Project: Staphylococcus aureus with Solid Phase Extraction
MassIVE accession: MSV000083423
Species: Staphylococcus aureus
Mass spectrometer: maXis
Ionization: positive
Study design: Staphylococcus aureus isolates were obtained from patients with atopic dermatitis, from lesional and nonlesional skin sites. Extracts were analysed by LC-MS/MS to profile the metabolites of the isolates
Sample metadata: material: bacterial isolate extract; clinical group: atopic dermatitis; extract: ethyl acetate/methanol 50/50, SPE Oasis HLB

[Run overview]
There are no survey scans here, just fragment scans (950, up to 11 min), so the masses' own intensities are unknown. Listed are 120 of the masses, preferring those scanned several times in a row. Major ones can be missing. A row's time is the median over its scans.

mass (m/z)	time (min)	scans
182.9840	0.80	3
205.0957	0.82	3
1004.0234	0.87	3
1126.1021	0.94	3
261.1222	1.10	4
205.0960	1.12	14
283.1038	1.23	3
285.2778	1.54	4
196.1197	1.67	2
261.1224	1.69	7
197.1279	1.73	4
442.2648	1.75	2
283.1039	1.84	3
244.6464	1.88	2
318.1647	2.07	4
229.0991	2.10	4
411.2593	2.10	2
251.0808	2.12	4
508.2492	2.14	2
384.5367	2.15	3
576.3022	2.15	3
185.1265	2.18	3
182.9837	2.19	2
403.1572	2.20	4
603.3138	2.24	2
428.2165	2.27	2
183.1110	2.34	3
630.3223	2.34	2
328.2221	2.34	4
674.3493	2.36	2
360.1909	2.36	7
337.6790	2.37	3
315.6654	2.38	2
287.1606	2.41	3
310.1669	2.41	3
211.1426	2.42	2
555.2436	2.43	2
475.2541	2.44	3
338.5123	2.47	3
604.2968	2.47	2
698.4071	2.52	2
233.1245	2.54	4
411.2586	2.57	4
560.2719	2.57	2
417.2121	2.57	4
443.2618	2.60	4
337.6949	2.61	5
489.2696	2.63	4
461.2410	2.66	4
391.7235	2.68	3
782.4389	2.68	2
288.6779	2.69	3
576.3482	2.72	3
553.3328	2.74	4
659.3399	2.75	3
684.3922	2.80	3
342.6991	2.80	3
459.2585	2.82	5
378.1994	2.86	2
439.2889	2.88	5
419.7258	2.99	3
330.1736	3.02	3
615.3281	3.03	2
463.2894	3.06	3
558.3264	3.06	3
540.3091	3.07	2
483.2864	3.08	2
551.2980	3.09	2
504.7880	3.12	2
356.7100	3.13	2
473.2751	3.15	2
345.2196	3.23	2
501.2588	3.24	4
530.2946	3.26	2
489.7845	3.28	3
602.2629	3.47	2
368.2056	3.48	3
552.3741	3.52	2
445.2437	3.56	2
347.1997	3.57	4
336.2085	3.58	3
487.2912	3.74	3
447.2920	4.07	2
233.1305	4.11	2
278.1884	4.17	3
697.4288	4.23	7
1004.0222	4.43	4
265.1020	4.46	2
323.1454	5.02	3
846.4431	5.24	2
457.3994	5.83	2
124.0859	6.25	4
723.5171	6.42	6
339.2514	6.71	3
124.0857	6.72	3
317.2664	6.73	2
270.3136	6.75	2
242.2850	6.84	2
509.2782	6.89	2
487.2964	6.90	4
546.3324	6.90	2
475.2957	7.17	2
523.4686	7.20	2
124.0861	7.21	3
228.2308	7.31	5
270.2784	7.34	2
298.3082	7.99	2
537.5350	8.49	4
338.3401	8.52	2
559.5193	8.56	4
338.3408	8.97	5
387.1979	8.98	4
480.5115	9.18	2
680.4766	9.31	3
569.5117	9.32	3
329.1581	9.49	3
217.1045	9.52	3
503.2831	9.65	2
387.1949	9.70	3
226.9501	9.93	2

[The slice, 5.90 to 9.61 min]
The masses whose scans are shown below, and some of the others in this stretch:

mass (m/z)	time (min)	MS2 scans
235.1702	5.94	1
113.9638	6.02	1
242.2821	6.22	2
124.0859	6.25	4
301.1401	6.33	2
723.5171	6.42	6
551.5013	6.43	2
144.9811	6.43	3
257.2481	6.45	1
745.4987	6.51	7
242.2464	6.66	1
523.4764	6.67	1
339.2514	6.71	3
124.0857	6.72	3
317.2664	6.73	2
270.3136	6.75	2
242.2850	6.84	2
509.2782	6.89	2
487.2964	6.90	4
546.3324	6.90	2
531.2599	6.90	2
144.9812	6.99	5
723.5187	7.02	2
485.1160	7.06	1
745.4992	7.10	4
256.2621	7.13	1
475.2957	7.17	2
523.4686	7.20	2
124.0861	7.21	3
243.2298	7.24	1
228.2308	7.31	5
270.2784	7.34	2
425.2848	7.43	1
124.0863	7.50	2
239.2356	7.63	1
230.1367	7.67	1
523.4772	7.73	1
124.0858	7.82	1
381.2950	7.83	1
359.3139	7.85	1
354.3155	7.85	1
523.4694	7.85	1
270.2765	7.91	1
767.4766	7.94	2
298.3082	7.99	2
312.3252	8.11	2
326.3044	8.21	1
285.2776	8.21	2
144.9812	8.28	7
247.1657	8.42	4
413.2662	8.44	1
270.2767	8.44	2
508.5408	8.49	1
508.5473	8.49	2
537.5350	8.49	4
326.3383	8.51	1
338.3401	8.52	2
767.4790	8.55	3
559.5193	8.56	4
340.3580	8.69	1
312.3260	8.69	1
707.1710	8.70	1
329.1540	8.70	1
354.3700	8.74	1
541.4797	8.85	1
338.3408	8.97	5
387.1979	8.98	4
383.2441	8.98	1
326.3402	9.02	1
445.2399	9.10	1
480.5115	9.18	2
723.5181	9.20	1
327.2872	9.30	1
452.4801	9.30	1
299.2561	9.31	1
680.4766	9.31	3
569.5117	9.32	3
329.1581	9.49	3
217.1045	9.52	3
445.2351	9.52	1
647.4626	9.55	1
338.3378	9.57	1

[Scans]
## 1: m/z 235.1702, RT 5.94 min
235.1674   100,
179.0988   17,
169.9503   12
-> Ion formula probably C15H23O2+. This scan alone may not settle the call.

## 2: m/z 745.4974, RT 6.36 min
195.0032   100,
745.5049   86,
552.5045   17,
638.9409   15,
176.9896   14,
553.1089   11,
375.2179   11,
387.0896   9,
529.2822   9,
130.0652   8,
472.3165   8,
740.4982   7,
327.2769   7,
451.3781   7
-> Likely formula C38H75O10P ([M+Na]+, ion C38H75NaO10P+). Estimated probability 0.74. Likely class: Glycerophospholipids.
Annotated peaks: m/z 529.2822 C25H47NaO8P+ | m/z 745.5049 C38H75NaO10P+ precursor

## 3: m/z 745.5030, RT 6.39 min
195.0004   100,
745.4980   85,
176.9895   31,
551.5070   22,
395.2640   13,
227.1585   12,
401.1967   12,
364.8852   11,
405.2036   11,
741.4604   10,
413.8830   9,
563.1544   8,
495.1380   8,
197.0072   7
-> Ion formula probably C38H75NaO10P+.
Annotated peaks: m/z 227.1585 C11H24NaO3+ | m/z 551.5070 C35H67O4+ | m/z 745.4980 C38H75NaO10P+ precursor

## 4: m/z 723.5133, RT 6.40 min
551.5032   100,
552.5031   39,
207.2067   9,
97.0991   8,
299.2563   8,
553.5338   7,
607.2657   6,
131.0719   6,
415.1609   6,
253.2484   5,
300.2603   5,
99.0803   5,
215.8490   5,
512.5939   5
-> Likely formula C38H75O10P ([M+H]+, ion C38H76O10P+). Estimated probability 0.90.
Annotated peaks: m/z 97.0991 C7H13+ | m/z 99.0803 C6H11O+ | m/z 299.2563 C18H35O3+ | m/z 551.5032 C35H67O4+

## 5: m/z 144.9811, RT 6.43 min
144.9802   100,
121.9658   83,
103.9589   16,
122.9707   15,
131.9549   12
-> Likely inorganic or metal-containing ion. Estimated probability 0.80.

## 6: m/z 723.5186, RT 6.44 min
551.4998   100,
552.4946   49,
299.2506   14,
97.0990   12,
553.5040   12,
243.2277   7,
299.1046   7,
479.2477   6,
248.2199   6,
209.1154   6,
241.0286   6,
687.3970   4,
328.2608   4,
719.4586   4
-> Likely formula C38H75O10P ([M+H]+, ion C38H76O10P+). Estimated probability 0.83. Likely class: Glycerophospholipids. This scan alone may not settle the call.
Annotated peaks: m/z 97.0990 C7H13+ | m/z 209.1154 C12H17O3+ | m/z 551.4998 C35H67O4+

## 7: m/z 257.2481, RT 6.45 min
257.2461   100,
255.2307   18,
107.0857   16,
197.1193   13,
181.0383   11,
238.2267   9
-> Ion formula probably C16H33O2+.

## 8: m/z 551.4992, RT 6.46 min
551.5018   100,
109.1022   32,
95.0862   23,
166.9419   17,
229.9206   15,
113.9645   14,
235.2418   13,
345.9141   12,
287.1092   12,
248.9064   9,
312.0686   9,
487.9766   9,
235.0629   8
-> By mass alone: 109.1022 C8H13+, 95.0862 C7H11+.

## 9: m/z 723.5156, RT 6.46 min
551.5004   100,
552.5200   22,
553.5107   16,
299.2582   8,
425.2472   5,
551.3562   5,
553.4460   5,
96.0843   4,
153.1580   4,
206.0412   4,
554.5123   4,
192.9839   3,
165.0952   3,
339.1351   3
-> Likely formula C38H75O10P ([M+H]+, ion C38H76O10P+). Estimated probability 0.90.
Annotated peaks: m/z 299.2582 C18H35O3+ | m/z 551.5004 C35H67O4+ | m/z 553.4460 C33H61O6+

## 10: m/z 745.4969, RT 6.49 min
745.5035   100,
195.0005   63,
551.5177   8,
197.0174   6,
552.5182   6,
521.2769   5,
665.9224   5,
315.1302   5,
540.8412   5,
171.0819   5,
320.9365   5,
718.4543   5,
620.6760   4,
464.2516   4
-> Likely formula C38H75O10P ([M+Na]+, ion C38H75NaO10P+). Estimated probability 0.80.
Annotated peaks: m/z 197.0174 C3H11NaO6P+ | m/z 745.5035 C38H75NaO10P+ precursor

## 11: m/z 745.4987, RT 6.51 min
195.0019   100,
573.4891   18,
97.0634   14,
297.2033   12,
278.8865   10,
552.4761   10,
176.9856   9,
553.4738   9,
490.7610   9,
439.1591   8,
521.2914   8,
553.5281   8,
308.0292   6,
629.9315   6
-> Likely formula C38H75O10P ([M+Na]+, ion C38H75NaO10P+). This scan alone may not settle the call. Estimated probability 0.75.
Annotated peaks: m/z 195.0019 C3H9NaO6P+ | m/z 521.2914 C25H46O9P+ | m/z 553.5281 C37H70NaO+

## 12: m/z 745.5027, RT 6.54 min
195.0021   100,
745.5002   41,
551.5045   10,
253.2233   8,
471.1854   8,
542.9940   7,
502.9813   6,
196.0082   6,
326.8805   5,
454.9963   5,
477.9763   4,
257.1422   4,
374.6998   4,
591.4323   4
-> Ion formula probably C38H75NaO10P+. Estimated probability 0.82. Likely class: Glycerophospholipids.
Annotated peaks: m/z 195.0021 C3H9NaO6P+ | m/z 745.5002 C38H75NaO10P+ precursor

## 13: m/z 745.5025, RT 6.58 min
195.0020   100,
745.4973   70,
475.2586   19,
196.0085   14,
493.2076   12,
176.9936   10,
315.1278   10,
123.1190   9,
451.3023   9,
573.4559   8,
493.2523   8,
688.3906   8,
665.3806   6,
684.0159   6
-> Ion formula probably C38H75NaO10P+.
Annotated peaks: m/z 195.0020 C3H9NaO6P+ | m/z 451.3023 C24H44NaO6+ | m/z 745.4973 C38H75NaO10P+ precursor

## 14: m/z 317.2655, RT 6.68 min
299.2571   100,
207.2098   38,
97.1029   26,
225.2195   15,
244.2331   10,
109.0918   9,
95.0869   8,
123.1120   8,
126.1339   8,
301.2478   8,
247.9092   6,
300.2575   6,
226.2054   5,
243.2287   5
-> Tentatively the lipid MG 15:0 (C18H36O4, [M+H]+). This scan alone may not settle the call. Estimated probability 0.69.
Annotated peaks: m/z 95.0869 C7H11+ | m/z 207.2098 C15H27+ | m/z 225.2195 C15H29O+ | m/z 243.2287 C15H31O2+ | m/z 299.2571 C18H35O3+

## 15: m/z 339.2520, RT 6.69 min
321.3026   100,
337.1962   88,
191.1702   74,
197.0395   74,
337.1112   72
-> The ion is C18H36NaO4+. Another ion of the same compound would help confirm this.

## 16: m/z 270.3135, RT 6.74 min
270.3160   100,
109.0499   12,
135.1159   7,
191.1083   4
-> Ion formula probably C18H40N+.

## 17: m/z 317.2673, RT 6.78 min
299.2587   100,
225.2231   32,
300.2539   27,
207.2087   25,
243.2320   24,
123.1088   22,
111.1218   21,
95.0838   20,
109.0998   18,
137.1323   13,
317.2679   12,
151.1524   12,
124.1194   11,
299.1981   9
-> Tentatively the lipid MG 15:0 (C18H36O4, [M+H]+). This scan alone may not settle the call. Estimated probability 0.68.
Annotated peaks: m/z 95.0838 C7H11+ | m/z 109.0998 C8H13+ | m/z 137.1323 C10H17+ | m/z 207.2087 C15H27+ | m/z 243.2320 C15H31O2+ | m/z 299.2587 C18H35O3+ | m/z 317.2679 C18H37O4+ precursor

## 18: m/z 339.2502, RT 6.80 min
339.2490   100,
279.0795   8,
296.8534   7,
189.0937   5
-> Ion formula probably C18H36NaO4+.

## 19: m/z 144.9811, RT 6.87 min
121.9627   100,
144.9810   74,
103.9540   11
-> Ion formula probably C5H2N2NaS+. This scan alone may not settle the call. Some main peaks are unassigned, so the spectrum may be mixed.

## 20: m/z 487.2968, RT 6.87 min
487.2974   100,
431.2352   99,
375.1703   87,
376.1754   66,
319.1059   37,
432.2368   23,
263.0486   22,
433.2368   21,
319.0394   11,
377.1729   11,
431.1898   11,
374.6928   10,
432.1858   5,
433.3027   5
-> [M+H]+ of C29H43O4P; best candidate, uncertain: CC(C)(C)c1cc2c(c(C(C)(C)C)c1)OP(=O)(O)Oc1c(cc(C(C)(C)C)cc1C(C)(C)C)C2. Estimated probability 0.55. Likely class: Organic phosphoric acids and derivatives.
Chance of each structure for C29H43O4P [M+H]+: CC(C)(C)c1cc2c(c(C(C)(C)C)c1)OP(=O)(O)Oc1c(cc(C(C)(C)C)cc1C(C)(C)C)C2: 55% | COP1(=O)Oc2c(cc(C(C)(C)C)cc2C(C)(C)C)-c2cc(C(C)(C)C)cc(C(C)(C)C)c2O1: 3% | CC(C)(C)c1cc(C(C)(C)C)c2cc1Cc1cc(c(C(C)(C)C)cc1C(C)(C)C)OP(=O)(O)O2: 3% | something else: 39%
Annotated peaks: m/z 319.1059 C17H20O4P+ | m/z 375.1703 C21H28O4P+ | m/z 431.2352 C25H36O4P+ | m/z 487.2974 C29H44O4P+ precursor

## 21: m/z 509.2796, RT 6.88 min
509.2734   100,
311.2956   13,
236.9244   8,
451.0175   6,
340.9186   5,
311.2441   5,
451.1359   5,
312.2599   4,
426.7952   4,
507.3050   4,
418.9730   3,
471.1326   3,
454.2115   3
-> Elutes with scan 20, and the two masses fit one molecule, C29H43O4P, as [M+H]+ there and [M+Na]+ here. So this ion is probably C29H43NaO4P+.

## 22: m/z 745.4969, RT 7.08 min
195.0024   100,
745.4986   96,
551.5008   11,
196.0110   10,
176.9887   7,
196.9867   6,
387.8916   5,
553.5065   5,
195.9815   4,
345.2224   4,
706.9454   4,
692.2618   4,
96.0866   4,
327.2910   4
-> Likely formula C38H75O10P ([M+Na]+, ion C38H75NaO10P+). Estimated probability 0.83.

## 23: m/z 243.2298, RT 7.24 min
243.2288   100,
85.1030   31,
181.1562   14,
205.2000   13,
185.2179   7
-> The ion is C15H31O2+. This scan alone may not settle the call.

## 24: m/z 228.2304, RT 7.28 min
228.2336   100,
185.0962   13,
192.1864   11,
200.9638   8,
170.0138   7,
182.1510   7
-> Ion formula probably C14H30NO+. This scan alone may not settle the call.

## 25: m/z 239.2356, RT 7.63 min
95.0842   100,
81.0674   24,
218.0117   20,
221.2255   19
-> Tentatively the lipid FOH 16:2 (C16H30O, [M+H]+). Estimated probability 0.52.
Annotated peaks: m/z 95.0842 C7H11+ | m/z 221.2255 C16H29+

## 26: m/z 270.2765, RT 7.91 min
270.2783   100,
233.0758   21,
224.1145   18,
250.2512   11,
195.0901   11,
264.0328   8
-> Ion formula probably C17H36NO+. This scan alone may not settle the call.

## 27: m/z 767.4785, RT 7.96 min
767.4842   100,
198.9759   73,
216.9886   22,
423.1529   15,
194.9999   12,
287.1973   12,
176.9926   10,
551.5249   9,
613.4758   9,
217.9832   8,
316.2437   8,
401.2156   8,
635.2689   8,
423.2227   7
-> Ion formula probably C40H73NaO10P+. Estimated probability 0.66.
Annotated peaks: m/z 198.9759 C5H5NaO5P+ | m/z 423.1529 C19H29NaO7P+ | m/z 767.4842 C40H73NaO10P+ precursor

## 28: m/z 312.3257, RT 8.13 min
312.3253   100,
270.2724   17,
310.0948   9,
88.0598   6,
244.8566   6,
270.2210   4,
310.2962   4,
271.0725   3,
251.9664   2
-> Ion formula probably C20H42NO+. This scan alone may not settle the call.

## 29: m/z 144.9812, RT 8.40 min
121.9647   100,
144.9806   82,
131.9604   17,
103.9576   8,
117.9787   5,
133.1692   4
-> Likely inorganic or metal-containing ion. Estimated probability 0.80.

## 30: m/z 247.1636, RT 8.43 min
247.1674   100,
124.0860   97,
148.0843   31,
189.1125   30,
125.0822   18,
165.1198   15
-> Ion formula probably C12H19N6+. This scan alone may not settle the call. Estimated probability 0.77.
Annotated peaks: m/z 124.0860 C6H10N3+ | m/z 125.0822 C5H9N4+ | m/z 189.1125 C10H13N4+ | m/z 247.1674 C12H19N6+ precursor

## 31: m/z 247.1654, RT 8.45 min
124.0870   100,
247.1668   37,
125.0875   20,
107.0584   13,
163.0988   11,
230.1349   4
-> The ion is C12H19N6+. This scan alone may not settle the call. Estimated probability 0.96.
Annotated peaks: m/z 107.0584 C6H7N2+ | m/z 124.0870 C6H10N3+ | m/z 163.0988 C8H11N4+ | m/z 247.1668 C12H19N6+ precursor

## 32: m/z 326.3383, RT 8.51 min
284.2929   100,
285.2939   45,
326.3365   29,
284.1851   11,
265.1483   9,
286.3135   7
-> Likely formula C21H43NO ([M+H]+, ion C21H44NO+). Estimated probability 0.82. Likely class: Fatty Acyls. This scan alone may not settle the call.
Chance of each structure for C21H43NO [M+H]+: N-propan-2-yloctadecanamide, CCCCCCCCCCCCCCCCCC(=O)NC(C)C: 27% | 16-methyl-N-propan-2-ylheptadecanamide, CC(C)CCCCCCCCCCCCCCC(=O)NC(C)C: 3% | something else: 70%
Annotated peaks: m/z 284.2929 C18H38NO+

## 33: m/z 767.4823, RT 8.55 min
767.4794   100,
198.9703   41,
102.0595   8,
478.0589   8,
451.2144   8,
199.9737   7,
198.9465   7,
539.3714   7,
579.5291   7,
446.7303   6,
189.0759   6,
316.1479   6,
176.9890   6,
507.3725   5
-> Ion formula probably C40H73NaO10P+.

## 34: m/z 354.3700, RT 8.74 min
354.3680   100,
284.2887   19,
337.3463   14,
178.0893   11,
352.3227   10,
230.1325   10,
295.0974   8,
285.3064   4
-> Ion formula probably C23H48NO+. This scan alone may not settle the call.

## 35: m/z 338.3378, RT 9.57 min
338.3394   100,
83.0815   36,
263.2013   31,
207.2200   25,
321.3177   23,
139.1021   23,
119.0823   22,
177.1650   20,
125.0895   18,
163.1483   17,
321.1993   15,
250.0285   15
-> The ion is C22H44NO+. This scan alone may not settle the call.

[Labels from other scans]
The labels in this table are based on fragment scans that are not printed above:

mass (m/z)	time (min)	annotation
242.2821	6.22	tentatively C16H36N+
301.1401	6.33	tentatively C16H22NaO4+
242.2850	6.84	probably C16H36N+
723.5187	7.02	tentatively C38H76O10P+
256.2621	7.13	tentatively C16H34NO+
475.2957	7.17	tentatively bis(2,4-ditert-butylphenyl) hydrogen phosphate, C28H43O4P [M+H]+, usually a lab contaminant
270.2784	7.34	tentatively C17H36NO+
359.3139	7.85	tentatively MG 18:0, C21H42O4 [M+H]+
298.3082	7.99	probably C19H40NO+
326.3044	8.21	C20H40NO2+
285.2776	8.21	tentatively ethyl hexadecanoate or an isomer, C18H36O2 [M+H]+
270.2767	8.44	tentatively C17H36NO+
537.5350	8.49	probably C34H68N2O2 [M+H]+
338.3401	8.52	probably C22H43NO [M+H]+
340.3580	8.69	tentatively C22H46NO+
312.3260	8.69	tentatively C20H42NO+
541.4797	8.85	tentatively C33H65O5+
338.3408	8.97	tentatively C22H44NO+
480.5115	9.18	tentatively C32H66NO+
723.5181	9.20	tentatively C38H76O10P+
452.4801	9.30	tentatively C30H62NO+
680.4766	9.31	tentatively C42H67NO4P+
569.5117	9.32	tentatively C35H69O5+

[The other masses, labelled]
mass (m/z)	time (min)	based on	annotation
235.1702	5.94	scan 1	tentatively C15H23O2+
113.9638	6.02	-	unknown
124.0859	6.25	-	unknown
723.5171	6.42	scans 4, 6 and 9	probably C38H75O10P [M+H]+
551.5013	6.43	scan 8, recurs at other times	unknown (perhaps background, or a peak's tail)
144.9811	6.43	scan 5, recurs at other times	probably an inorganic or metal-containing ion (perhaps background, or a peak's tail)
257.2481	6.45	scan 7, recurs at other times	tentatively C16H33O2+ (perhaps background, or a peak's tail)
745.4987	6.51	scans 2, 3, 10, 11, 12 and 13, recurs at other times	probably C38H75O10P [M+Na]+ (perhaps background, or a peak's tail)
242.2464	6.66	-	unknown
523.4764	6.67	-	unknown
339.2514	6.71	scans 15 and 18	probably C18H36NaO4+
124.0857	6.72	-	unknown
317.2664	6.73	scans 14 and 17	tentatively MG 15:0, C18H36O4 [M+H]+
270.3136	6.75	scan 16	tentatively C18H40N+
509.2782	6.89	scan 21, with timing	probably [M+Na]+ of the molecule that gives 487.2964 (C29H43O4P), usually a lab contaminant
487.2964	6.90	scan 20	tentatively CC(C)(C)c1cc2c(c(C(C)(C)C)c1)OP(=O)(O)Oc1c(cc(C(C)(C)C)cc1C(C)(C)C)C2, C29H43O4P [M+H]+, usually a lab contaminant
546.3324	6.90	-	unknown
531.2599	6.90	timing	probably [M+2Na-H]+ of the molecule that gives 487.2964 (C29H43O4P), usually a lab contaminant
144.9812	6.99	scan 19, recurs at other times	tentatively C5H2N2NaS+ (the spectrum may be mixed) (perhaps background, or a peak's tail)
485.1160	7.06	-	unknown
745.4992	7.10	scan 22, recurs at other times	probably C38H75O10P [M+Na]+ (perhaps background, or a peak's tail)
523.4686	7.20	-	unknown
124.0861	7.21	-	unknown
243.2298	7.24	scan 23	probably C15H31O2+
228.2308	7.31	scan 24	tentatively C14H30NO+
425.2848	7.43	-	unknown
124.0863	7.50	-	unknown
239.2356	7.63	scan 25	tentatively FOH 16:2, C16H30O [M+H]+
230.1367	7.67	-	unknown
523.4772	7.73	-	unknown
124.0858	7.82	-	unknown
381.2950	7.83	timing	probably [M+Na]+ of the molecule that gives 359.3139 (tentatively MG 18:0)
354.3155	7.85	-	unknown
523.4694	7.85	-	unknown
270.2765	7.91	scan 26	tentatively C17H36NO+
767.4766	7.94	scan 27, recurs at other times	tentatively C40H73NaO10P+ (perhaps background, or a peak's tail)
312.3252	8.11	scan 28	tentatively C20H42NO+
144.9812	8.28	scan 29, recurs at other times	probably an inorganic or metal-containing ion (perhaps background, or a peak's tail)
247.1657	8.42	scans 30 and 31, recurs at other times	tentatively C12H19N6+ (perhaps background, or a peak's tail)
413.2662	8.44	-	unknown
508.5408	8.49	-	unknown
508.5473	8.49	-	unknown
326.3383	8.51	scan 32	probably C21H43NO [M+H]+
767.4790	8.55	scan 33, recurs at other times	tentatively C40H73NaO10P+ (perhaps background, or a peak's tail)
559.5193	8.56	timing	probably [M+Na]+ of the molecule that gives 537.5350 (C34H68N2O2)
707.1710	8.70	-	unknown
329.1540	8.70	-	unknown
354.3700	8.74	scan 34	tentatively C23H48NO+
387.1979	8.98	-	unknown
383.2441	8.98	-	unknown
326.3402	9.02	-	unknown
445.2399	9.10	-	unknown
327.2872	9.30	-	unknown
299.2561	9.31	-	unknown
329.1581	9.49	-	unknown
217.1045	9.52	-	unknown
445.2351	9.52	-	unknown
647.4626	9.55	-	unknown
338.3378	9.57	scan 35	probably C22H44NO+

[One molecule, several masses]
- At 6.90 min, 3 masses probably come from one molecule, tentatively CC(C)(C)c1cc2c(c(C(C)(C)C)c1)OP(=O)(O)Oc1c(cc(C(C)(C)C)cc1C(C)(C)C)C2 (C29H43O4P), usually a lab contaminant: 487.2964 [M+H]+, 509.2782 [M+Na]+ and 531.2599 [M+2Na-H]+.
- At 7.85 min, 2 masses probably come from one molecule, tentatively MG 18:0 (C21H42O4): 359.3139 [M+H]+ and 381.2950 [M+Na]+.
- At 8.49 min, 2 masses probably come from one molecule, C34H68N2O2: 537.5350 [M+H]+ and 559.5193 [M+Na]+.